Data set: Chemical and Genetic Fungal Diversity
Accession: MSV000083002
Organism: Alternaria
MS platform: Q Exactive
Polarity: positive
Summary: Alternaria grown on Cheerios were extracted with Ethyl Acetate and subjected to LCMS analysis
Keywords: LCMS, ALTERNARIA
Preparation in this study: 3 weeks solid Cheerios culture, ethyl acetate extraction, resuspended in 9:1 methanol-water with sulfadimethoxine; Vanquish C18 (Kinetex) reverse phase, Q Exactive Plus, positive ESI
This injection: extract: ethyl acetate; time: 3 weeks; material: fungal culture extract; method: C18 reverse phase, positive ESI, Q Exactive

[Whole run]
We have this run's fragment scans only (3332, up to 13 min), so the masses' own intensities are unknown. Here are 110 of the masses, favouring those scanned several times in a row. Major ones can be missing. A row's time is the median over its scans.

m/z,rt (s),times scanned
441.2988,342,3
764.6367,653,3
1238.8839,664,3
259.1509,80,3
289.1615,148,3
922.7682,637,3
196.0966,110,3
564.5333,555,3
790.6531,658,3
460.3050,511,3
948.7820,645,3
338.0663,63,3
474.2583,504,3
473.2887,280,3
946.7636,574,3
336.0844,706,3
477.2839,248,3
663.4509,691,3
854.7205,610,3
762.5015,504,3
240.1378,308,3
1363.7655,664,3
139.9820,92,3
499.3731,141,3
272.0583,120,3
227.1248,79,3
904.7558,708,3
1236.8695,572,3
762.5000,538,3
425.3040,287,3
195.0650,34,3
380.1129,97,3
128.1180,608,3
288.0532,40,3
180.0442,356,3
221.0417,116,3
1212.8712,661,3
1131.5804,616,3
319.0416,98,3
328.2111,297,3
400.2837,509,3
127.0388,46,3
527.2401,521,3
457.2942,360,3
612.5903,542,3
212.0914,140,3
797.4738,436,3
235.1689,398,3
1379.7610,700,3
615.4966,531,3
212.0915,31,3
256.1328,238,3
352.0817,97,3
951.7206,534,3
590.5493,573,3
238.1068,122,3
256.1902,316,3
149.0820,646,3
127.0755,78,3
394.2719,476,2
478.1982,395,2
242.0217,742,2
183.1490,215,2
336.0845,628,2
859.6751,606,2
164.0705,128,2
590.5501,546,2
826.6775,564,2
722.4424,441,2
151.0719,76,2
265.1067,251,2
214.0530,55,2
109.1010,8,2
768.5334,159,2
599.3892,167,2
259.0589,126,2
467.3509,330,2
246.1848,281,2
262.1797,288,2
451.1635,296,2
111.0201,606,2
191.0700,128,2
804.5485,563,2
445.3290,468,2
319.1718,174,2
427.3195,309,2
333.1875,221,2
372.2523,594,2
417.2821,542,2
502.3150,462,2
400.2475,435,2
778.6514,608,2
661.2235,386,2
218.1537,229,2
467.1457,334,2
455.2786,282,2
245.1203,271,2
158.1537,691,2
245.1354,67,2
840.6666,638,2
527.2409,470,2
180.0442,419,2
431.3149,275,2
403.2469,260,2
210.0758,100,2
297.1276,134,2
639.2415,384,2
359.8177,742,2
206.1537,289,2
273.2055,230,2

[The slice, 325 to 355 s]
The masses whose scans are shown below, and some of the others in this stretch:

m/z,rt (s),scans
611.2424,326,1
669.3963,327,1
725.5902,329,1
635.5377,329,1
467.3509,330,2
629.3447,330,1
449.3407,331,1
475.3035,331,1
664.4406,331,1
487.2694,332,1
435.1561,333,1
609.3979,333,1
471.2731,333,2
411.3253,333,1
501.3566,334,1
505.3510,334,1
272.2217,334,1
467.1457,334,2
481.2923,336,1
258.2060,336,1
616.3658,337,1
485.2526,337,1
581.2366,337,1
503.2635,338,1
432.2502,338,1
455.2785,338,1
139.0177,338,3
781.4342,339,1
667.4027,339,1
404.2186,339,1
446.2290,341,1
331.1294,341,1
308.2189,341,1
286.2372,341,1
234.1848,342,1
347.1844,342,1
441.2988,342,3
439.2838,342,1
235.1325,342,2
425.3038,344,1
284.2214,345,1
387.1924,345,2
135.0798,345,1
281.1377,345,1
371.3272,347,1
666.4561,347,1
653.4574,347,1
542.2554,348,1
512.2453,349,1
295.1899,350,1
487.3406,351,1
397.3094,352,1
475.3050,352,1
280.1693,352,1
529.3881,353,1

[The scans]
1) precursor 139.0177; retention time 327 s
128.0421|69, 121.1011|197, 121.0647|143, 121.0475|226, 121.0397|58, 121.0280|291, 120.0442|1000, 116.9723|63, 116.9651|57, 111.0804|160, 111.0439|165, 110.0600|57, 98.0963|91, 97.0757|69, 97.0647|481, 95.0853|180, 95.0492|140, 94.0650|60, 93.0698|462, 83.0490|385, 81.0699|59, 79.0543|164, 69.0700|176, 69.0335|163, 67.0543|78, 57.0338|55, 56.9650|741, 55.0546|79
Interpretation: Likely calcium adduct ion: CaC4H7N2O+. A better scan would help confirm this. Estimated probability 0.77.

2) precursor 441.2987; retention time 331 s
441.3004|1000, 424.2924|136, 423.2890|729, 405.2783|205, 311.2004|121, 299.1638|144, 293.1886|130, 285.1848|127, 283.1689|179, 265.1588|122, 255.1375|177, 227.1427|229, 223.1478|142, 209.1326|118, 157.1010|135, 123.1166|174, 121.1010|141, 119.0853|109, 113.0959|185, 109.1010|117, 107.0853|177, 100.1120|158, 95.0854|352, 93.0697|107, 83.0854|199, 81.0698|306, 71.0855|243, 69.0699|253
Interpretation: The ion is C28H41O4+. Estimated probability 0.99.
Peaks: 441.3004 C28H41O4+ (precursor); 423.2890 C28H39O3+; 405.2783 C28H37O2+; 311.2004 C21H27O2+; 299.1638 C19H23O3+; 293.1886 C21H25O+; 285.1848 C19H25O2+; 283.1689 C19H23O2+; 265.1588 C19H21O+; 255.1375 C17H19O2+; 227.1427 C16H19O+; 223.1478 C17H19+; 209.1326 C16H17+; 157.1010 C12H13+; 123.1166 C9H15+; 121.1010 C9H13+; 119.0853 C9H11+; 113.0959 C7H13O+; 109.1010 C8H13+; 107.0853 C8H11+; 95.0854 C7H11+; 93.0697 C7H9+; 83.0854 C6H11+; 81.0698 C6H9+; 71.0855 C5H11+; 69.0699 C5H9+

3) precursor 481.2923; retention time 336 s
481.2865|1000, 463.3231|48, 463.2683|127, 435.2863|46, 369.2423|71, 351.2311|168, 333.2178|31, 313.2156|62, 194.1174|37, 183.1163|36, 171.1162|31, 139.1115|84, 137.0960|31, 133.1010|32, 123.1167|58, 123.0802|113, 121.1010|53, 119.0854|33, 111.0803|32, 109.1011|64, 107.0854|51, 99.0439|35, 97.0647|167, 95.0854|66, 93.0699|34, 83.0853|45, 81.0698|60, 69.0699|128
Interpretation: Losses from the precursor: CH2O2 to 435.2863. By mass alone: 171.1162 C13H15+, 139.1115 C9H15O+, 137.0960 C9H13O+, 133.1010 C10H13+, 123.1167 C9H15+, 123.0802 C8H11O+, 121.1010 C9H13+, 119.0854 C9H11+, 111.0803 C7H11O+, 109.1011 C8H13+, 107.0854 C8H11+, 99.0439 C5H7O2+, 97.0647 C6H9O+, 95.0854 C7H11+, 93.0699 C7H9+, 83.0853 C6H11+, 81.0698 C6H9+, 69.0699 C5H9+. Formula candidates: C30H41O5+ 0.18. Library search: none.

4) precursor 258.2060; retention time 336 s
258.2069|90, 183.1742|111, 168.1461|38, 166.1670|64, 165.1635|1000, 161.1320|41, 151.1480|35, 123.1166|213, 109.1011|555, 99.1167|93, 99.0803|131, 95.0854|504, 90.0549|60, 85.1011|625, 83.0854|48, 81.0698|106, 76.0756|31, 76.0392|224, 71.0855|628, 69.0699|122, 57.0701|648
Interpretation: C14H28NO3+; most likely C14H27NO3 as [M+H]+. No structure assigned. Estimated probability 0.98. Likely class: Carboxylic acids and derivatives.
Peaks: 258.2069 C14H28NO3+ (precursor); 183.1742 C12H23O+; 165.1635 C12H21+; 161.1320 C12H17+; 123.1166 C9H15+; 109.1011 C8H13+; 99.1167 C7H15+; 99.0803 C6H11O+; 95.0854 C7H11+; 90.0549 C3H8NO2+; 85.1011 C6H13+; 83.0854 C6H11+; 81.0698 C6H9+; 76.0392 C2H6NO2+; 71.0855 C5H11+; 69.0699 C5H9+; 57.0701 C4H9+

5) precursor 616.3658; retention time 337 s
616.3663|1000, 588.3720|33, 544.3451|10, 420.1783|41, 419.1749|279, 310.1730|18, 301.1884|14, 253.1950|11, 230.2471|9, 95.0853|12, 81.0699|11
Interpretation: Tentative composition C30H51N5NaO7+.

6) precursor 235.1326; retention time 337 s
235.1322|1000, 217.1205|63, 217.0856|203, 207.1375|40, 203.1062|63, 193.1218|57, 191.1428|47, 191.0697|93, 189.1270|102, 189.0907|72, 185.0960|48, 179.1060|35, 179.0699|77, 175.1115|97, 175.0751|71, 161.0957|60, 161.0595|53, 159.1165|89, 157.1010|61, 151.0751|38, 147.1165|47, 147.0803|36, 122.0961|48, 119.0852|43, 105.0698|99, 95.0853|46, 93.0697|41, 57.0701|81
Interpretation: C14H19O3+; most likely C14H18O3 as [M+H]+. No structure assigned. Estimated probability 0.82.
Candidates for C14H18O3 [M+H]+, with the chance of each: 8% 4-methoxy-5-methyl-6-(3-methylhexa-1,3-dienyl)pyran-2-one, CCC=C(C)C=Cc1oc(=O)cc(OC)c1C; 4% CC=C(C)C=C(C)c1oc(=O)cc(OC)c1C; 88% other
Peaks: 235.1322 C14H19O3+ (precursor); 207.1375 C13H19O2+; 203.1062 C13H15O2+; 193.1218 C12H17O2+; 191.1428 C13H19O+; 191.0697 C11H11O3+; 189.1270 C13H17O+; 189.0907 C12H13O2+; 185.0960 C13H13O+; 179.1060 C11H15O2+; 179.0699 C10H11O3+; 175.1115 C12H15O+; 175.0751 C11H11O2+; 161.0957 C11H13O+; 161.0595 C10H9O2+; 159.1165 C12H15+; 157.1010 C12H13+; 151.0751 C9H11O2+; 147.1165 C11H15+; 147.0803 C10H11O+; 119.0852 C9H11+; 105.0698 C8H9+; 95.0853 C7H11+; 93.0697 C7H9+; 57.0701 C4H9+

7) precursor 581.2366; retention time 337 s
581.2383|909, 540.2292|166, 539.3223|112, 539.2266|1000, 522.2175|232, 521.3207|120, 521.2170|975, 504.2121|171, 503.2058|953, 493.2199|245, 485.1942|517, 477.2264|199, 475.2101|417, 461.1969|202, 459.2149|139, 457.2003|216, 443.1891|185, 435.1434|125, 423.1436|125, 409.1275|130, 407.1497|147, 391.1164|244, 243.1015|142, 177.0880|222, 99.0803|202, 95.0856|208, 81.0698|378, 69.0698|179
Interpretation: The ion is C32H37O10+. Estimated probability 0.98.
Peaks: 581.2383 C32H37O10+ (precursor); 539.2266 C30H35O9+; 521.2170 C30H33O8+; 503.2058 C30H31O7+; 493.2199 C29H33O7+; 485.1942 C30H29O6+; 477.2264 C29H33O6+; 475.2101 C29H31O6+; 459.2149 C29H31O5+; 457.2003 C29H29O5+; 443.1891 C21H31O10+; 435.1434 C25H23O7+; 423.1436 C24H23O7+; 409.1275 C23H21O7+; 407.1497 C24H23O6+; 391.1164 C23H19O6+; 243.1015 C15H15O3+; 99.0803 C6H11O+; 95.0856 C7H11+; 81.0698 C6H9+; 69.0698 C5H9+

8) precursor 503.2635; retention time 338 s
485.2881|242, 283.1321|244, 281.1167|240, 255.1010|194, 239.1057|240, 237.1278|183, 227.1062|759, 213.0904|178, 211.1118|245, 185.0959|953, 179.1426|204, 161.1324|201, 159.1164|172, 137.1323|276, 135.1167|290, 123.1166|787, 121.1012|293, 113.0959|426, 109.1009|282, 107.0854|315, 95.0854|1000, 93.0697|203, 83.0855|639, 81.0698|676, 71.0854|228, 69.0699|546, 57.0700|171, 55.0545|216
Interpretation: Tentative composition C28H39O8+. Estimated probability 0.67.
Peaks: 283.1321 C18H19O3+; 281.1167 C18H17O3+; 255.1010 C16H15O3+; 239.1057 C16H15O2+; 237.1278 C17H17O+; 227.1062 C15H15O2+; 213.0904 C14H13O2+; 211.1118 C15H15O+; 185.0959 C13H13O+; 179.1426 C12H19O+; 161.1324 C12H17+; 159.1164 C12H15+; 137.1323 C10H17+; 135.1167 C10H15+; 123.1166 C9H15+; 121.1012 C9H13+; 113.0959 C7H13O+; 109.1009 C8H13+; 107.0854 C8H11+; 95.0854 C7H11+; 93.0697 C7H9+; 83.0855 C6H11+; 81.0698 C6H9+; 71.0854 C5H11+; 69.0699 C5H9+; 57.0700 C4H9+; 55.0545 C4H7+

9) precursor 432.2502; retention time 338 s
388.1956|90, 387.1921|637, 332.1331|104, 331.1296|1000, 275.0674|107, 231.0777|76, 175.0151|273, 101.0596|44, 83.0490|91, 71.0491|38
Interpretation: Losses from the precursor: C2H7N to 387.1921. By mass alone: 83.0490 C5H7O+. Formula candidates: C21H39NO6P+ 0.43. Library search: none.

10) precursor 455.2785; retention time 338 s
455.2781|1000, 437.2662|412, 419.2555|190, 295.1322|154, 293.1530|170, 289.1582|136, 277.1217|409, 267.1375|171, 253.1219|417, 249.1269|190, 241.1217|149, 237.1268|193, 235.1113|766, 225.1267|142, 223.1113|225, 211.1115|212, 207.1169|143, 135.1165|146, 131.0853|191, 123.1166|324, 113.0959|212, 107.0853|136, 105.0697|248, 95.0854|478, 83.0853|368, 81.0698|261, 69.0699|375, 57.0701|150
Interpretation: The ion is C28H39O5+. Estimated probability 1.00.
Peaks: 455.2781 C28H39O5+ (precursor); 295.1322 C19H19O3+; 293.1530 C20H21O2+; 267.1375 C18H19O2+; 253.1219 C17H17O2+; 249.1269 C18H17O+; 241.1217 C16H17O2+; 237.1268 C17H17O+; 235.1113 C17H15O+; 225.1267 C16H17O+; 223.1113 C16H15O+; 211.1115 C15H15O+; 207.1169 C16H15+; 135.1165 C10H15+; 131.0853 C10H11+; 123.1166 C9H15+; 113.0959 C7H13O+; 107.0853 C8H11+; 105.0697 C8H9+; 95.0854 C7H11+; 83.0853 C6H11+; 81.0698 C6H9+; 69.0699 C5H9+; 57.0701 C4H9+

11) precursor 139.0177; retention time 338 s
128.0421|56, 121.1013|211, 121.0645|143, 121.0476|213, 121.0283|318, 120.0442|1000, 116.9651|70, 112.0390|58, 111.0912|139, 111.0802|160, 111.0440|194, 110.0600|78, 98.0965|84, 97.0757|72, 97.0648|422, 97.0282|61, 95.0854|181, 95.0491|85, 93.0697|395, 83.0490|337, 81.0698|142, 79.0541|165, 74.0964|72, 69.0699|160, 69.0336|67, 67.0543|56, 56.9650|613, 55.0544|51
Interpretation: Likely calcium adduct ion: CaC4H7N2O+. A better scan would help confirm this. Estimated probability 0.77.

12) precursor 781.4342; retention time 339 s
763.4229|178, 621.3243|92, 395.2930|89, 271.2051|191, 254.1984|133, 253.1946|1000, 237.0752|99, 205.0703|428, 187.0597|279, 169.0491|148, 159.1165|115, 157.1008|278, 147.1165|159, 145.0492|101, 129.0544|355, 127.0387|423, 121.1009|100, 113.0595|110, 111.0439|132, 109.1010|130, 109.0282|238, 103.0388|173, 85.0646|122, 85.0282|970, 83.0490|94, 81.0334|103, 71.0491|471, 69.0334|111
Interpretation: C41H65O14+; most likely C41H64O14 as [M+H]+. No structure assigned. Estimated probability 0.81. Likely class: Steroids and steroid derivatives.
Peaks: 763.4229 C41H63O13+; 621.3243 C33H49O11+; 395.2930 C27H39O2+; 271.2051 C19H27O+; 253.1946 C19H25+; 237.0752 C12H13O5+; 205.0703 C8H13O6+; 187.0597 C8H11O5+; 169.0491 C8H9O4+; 159.1165 C12H15+; 157.1008 C12H13+; 147.1165 C11H15+; 145.0492 C6H9O4+; 129.0544 C6H9O3+; 127.0387 C6H7O3+; 121.1009 C9H13+; 113.0595 C6H9O2+; 111.0439 C6H7O2+; 109.1010 C8H13+; 109.0282 C6H5O2+; 103.0388 C4H7O3+; 85.0646 C5H9O+; 85.0282 C4H5O2+; 83.0490 C5H7O+; 81.0334 C5H5O+; 71.0491 C4H7O+; 69.0334 C4H5O+

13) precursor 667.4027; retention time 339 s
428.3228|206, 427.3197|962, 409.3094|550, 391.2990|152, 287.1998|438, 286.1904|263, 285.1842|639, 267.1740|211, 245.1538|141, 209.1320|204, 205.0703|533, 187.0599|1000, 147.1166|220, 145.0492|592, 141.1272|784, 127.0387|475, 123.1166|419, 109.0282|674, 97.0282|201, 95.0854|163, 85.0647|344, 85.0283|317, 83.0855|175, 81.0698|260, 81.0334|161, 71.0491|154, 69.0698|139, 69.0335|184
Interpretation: Tentative composition C36H59O11+. Estimated probability 0.74.
Peaks: 427.3197 C28H43O3+; 409.3094 C28H41O2+; 287.1998 C19H27O2+; 285.1842 C19H25O2+; 267.1740 C19H23O+; 245.1538 C16H21O2+; 209.1320 C16H17+; 205.0703 C8H13O6+; 187.0599 C8H11O5+; 147.1166 C11H15+; 145.0492 C6H9O4+; 141.1272 C9H17O+; 127.0387 C6H7O3+; 123.1166 C9H15+; 109.0282 C6H5O2+; 97.0282 C5H5O2+; 95.0854 C7H11+; 85.0647 C5H9O+; 85.0283 C4H5O2+; 83.0855 C6H11+; 81.0698 C6H9+; 81.0334 C5H5O+; 71.0491 C4H7O+; 69.0698 C5H9+; 69.0335 C4H5O+

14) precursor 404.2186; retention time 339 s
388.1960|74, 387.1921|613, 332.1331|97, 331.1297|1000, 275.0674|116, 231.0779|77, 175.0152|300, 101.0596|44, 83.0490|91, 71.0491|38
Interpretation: Likely metal adduct ion. Estimated probability 0.57.

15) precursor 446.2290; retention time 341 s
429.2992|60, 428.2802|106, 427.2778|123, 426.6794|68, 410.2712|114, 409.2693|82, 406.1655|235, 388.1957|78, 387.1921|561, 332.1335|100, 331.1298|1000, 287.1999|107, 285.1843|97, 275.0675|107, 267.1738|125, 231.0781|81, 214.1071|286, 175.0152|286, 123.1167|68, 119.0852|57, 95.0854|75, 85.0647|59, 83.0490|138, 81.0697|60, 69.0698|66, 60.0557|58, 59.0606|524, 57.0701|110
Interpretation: By mass alone: 123.1167 C9H15+, 119.0852 C9H11+, 95.0854 C7H11+, 85.0647 C5H9O+, 83.0490 C5H7O+, 81.0697 C6H9+, 69.0698 C5H9+, 59.0606 C2H7N2+, 57.0701 C4H9+. No formula scored well. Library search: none.

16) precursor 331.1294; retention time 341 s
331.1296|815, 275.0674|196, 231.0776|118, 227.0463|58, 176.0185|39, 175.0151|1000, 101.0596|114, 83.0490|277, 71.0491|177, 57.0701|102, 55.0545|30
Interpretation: Losses from the precursor: C4H8 to 275.0674. Formula candidates: C15H24O6P+ 0.56; C20H20NaO3+ 0.13. If right, neutral C15H23O6P, [M+H]+. If C15H24O6P+: peaks explained: 275.0674 C11H16O6P+, 231.0776 C10H16O4P+, 227.0463 C10H12O4P+, 175.0151 C6H8O4P+, 101.0596 C5H9O2+, 83.0490 C5H7O+, 71.0491 C4H7O+, 57.0701 C4H9+. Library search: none.

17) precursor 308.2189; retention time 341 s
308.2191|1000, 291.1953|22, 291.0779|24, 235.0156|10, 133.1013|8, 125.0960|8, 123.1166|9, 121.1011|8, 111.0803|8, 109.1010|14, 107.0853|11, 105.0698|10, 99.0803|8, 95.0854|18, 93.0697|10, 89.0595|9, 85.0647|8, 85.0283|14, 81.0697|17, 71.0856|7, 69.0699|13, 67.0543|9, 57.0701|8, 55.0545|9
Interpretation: C16H31NNaO3+; most likely C16H31NO3 as [M+Na]+. No structure assigned. Estimated probability 0.81. Likely class: Carboxylic acids and derivatives. This ion alone may not settle the call.
Peaks: 308.2191 C16H31NNaO3+ (precursor); 133.1013 C10H13+; 125.0960 C8H13O+; 123.1166 C9H15+; 121.1011 C9H13+; 111.0803 C7H11O+; 109.1010 C8H13+; 107.0853 C8H11+; 105.0698 C8H9+; 99.0803 C6H11O+; 95.0854 C7H11+; 93.0697 C7H9+; 85.0647 C5H9O+; 85.0283 C4H5O2+; 81.0697 C6H9+; 71.0856 C5H11+; 69.0699 C5H9+; 67.0543 C5H7+; 57.0701 C4H9+; 55.0545 C4H7+

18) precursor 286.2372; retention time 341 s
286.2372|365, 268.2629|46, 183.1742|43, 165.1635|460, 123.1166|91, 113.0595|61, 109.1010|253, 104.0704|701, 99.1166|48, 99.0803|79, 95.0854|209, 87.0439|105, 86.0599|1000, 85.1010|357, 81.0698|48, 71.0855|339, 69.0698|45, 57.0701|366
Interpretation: Comes out with scan 17, and together they fit one molecule, C16H31NO3, as [M+Na]+ there and [M+H]+ here. The ion is then C16H32NO3+.
Peaks: 286.2372 C16H32NO3+ (precursor); 183.1742 C12H23O+; 165.1635 C12H21+; 123.1166 C9H15+; 113.0595 C6H9O2+; 109.1010 C8H13+; 104.0704 C4H10NO2+; 99.1166 C7H15+; 99.0803 C6H11O+; 95.0854 C7H11+; 87.0439 C4H7O2+; 86.0599 C4H8NO+; 85.1010 C6H13+; 81.0698 C6H9+; 71.0855 C5H11+; 69.0698 C5H9+; 57.0701 C4H9+

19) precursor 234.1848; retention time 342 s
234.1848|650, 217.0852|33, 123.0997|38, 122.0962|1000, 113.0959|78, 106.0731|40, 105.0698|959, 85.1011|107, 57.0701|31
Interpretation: C15H24NO+; most likely C15H23NO as [M+H]+. No structure assigned. Estimated probability 0.99.
Candidates for C15H23NO [M+H]+, with the chance of each: 11% N-(2-phenylethyl)heptanamide, CCCCCCC(=O)NCCc1ccccc1 (in silico); 89% other
Peaks: 234.1848 C15H24NO+ (precursor); 122.0962 C8H12N+; 113.0959 C7H13O+; 105.0698 C8H9+; 85.1011 C6H13+

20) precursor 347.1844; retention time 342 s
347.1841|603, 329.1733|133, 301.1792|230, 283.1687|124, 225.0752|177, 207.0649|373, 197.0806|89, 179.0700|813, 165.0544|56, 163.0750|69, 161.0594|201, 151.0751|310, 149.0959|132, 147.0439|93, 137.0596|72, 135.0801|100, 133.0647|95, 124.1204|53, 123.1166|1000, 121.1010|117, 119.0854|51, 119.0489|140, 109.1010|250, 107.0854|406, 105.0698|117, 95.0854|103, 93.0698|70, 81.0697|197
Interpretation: The ion is C20H27O5+. Estimated probability 1.00.
Peaks: 347.1841 C20H27O5+ (precursor); 329.1733 C20H25O4+; 301.1792 C19H25O3+; 283.1687 C19H23O2+; 225.0752 C11H13O5+; 207.0649 C11H11O4+; 197.0806 C10H13O4+; 179.0700 C10H11O3+; 165.0544 C9H9O3+; 163.0750 C10H11O2+; 161.0594 C10H9O2+; 151.0751 C9H11O2+; 149.0959 C10H13O+; 147.0439 C9H7O2+; 137.0596 C8H9O2+; 135.0801 C9H11O+; 133.0647 C9H9O+; 123.1166 C9H15+; 121.1010 C9H13+; 119.0854 C9H11+; 119.0489 C8H7O+; 109.1010 C8H13+; 107.0854 C8H11+; 105.0698 C8H9+; 95.0854 C7H11+; 93.0698 C7H9+; 81.0697 C6H9+

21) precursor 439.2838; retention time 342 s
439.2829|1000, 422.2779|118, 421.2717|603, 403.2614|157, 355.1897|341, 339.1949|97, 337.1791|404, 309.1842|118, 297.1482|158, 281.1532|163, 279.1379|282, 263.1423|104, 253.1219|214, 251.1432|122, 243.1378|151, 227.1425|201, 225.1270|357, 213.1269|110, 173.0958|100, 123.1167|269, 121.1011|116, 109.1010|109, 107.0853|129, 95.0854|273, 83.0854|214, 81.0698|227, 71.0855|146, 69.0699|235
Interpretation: The ion is C28H39O4+. Estimated probability 0.90.
Peaks: 439.2829 C28H39O4+ (precursor); 421.2717 C28H37O3+; 403.2614 C28H35O2+; 355.1897 C22H27O4+; 339.1949 C22H27O3+; 337.1791 C22H25O3+; 309.1842 C21H25O2+; 297.1482 C19H21O3+; 281.1532 C19H21O2+; 279.1379 C19H19O2+; 263.1423 C19H19O+; 253.1219 C17H17O2+; 251.1432 C18H19O+; 243.1378 C16H19O2+; 227.1425 C16H19O+; 225.1270 C16H17O+; 213.1269 C15H17O+; 173.0958 C12H13O+; 123.1167 C9H15+; 121.1011 C9H13+; 109.1010 C8H13+; 107.0853 C8H11+; 95.0854 C7H11+; 83.0854 C6H11+; 81.0698 C6H9+; 71.0855 C5H11+; 69.0699 C5H9+

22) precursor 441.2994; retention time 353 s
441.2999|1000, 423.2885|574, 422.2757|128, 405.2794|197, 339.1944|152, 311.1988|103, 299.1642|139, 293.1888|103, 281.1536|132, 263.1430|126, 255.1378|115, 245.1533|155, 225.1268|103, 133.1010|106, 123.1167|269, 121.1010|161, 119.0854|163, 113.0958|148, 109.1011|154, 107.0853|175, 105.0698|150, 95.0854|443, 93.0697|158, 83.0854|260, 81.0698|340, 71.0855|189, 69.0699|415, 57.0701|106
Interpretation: The ion is C28H41O4+. Estimated probability 0.99.
Peaks: 441.2999 C28H41O4+ (precursor); 423.2885 C28H39O3+; 405.2794 C28H37O2+; 339.1944 C22H27O3+; 299.1642 C19H23O3+; 293.1888 C21H25O+; 281.1536 C19H21O2+; 255.1378 C17H19O2+; 245.1533 C16H21O2+; 225.1268 C16H17O+; 133.1010 C10H13+; 123.1167 C9H15+; 121.1010 C9H13+; 119.0854 C9H11+; 113.0958 C7H13O+; 109.1011 C8H13+; 107.0853 C8H11+; 105.0698 C8H9+; 95.0854 C7H11+; 93.0697 C7H9+; 83.0854 C6H11+; 81.0698 C6H9+; 71.0855 C5H11+; 69.0699 C5H9+; 57.0701 C4H9+

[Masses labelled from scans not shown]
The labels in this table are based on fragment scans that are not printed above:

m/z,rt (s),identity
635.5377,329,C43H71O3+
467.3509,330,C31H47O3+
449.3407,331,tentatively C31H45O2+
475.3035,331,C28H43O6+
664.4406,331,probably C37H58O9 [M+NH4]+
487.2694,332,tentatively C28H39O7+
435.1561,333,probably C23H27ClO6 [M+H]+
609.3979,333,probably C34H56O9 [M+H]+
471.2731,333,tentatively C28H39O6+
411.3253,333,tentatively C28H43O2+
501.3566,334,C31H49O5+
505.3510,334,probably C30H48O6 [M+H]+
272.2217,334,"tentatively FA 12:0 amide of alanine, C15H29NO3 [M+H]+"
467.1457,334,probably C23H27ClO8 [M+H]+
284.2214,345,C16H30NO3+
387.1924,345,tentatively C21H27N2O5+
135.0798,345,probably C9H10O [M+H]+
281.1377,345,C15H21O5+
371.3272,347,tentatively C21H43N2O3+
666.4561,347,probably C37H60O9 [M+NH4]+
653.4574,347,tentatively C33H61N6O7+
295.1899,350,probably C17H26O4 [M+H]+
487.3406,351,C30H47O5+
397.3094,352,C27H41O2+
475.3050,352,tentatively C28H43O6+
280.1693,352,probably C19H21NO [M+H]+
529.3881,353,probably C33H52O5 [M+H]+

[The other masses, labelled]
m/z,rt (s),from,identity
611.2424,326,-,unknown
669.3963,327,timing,probably [M+Na]+ of the molecule that gives 664.4406 (C37H58O9)
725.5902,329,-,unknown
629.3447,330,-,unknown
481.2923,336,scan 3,unknown
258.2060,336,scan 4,probably C14H27NO3 [M+H]+
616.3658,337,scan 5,tentatively C30H51N5NaO7+
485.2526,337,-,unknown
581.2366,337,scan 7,C32H37O10+
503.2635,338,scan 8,tentatively C28H39O8+
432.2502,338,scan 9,unknown
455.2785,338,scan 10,C28H39O5+
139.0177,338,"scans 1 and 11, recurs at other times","probably a calcium adduct ion (perhaps background, or a peak's tail)"
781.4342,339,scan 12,probably C41H64O14 [M+H]+
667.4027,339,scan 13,tentatively C36H59O11+
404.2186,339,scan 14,probably a metal adduct ion
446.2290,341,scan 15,unknown
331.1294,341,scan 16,unknown
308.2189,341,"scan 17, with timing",probably [M+Na]+ of the molecule that gives 286.2372 (C16H31NO3)
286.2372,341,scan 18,probably C16H31NO3 [M+H]+
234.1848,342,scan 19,probably C15H23NO [M+H]+
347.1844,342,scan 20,C20H27O5+
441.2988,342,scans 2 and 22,C28H41O4+
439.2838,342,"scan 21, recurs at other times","C28H39O4+ (perhaps background, or a peak's tail)"
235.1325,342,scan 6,probably C14H18O3 [M+H]+
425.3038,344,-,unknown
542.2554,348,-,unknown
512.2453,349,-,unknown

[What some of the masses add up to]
- At 331 s, 2 masses probably come from one molecule, C37H58O9: 664.4406 [M+NH4]+ and 669.3963 [M+Na]+.
- At 341 s, 2 masses probably come from one molecule, C16H31NO3: 286.2372 [M+H]+ and 308.2189 [M+Na]+.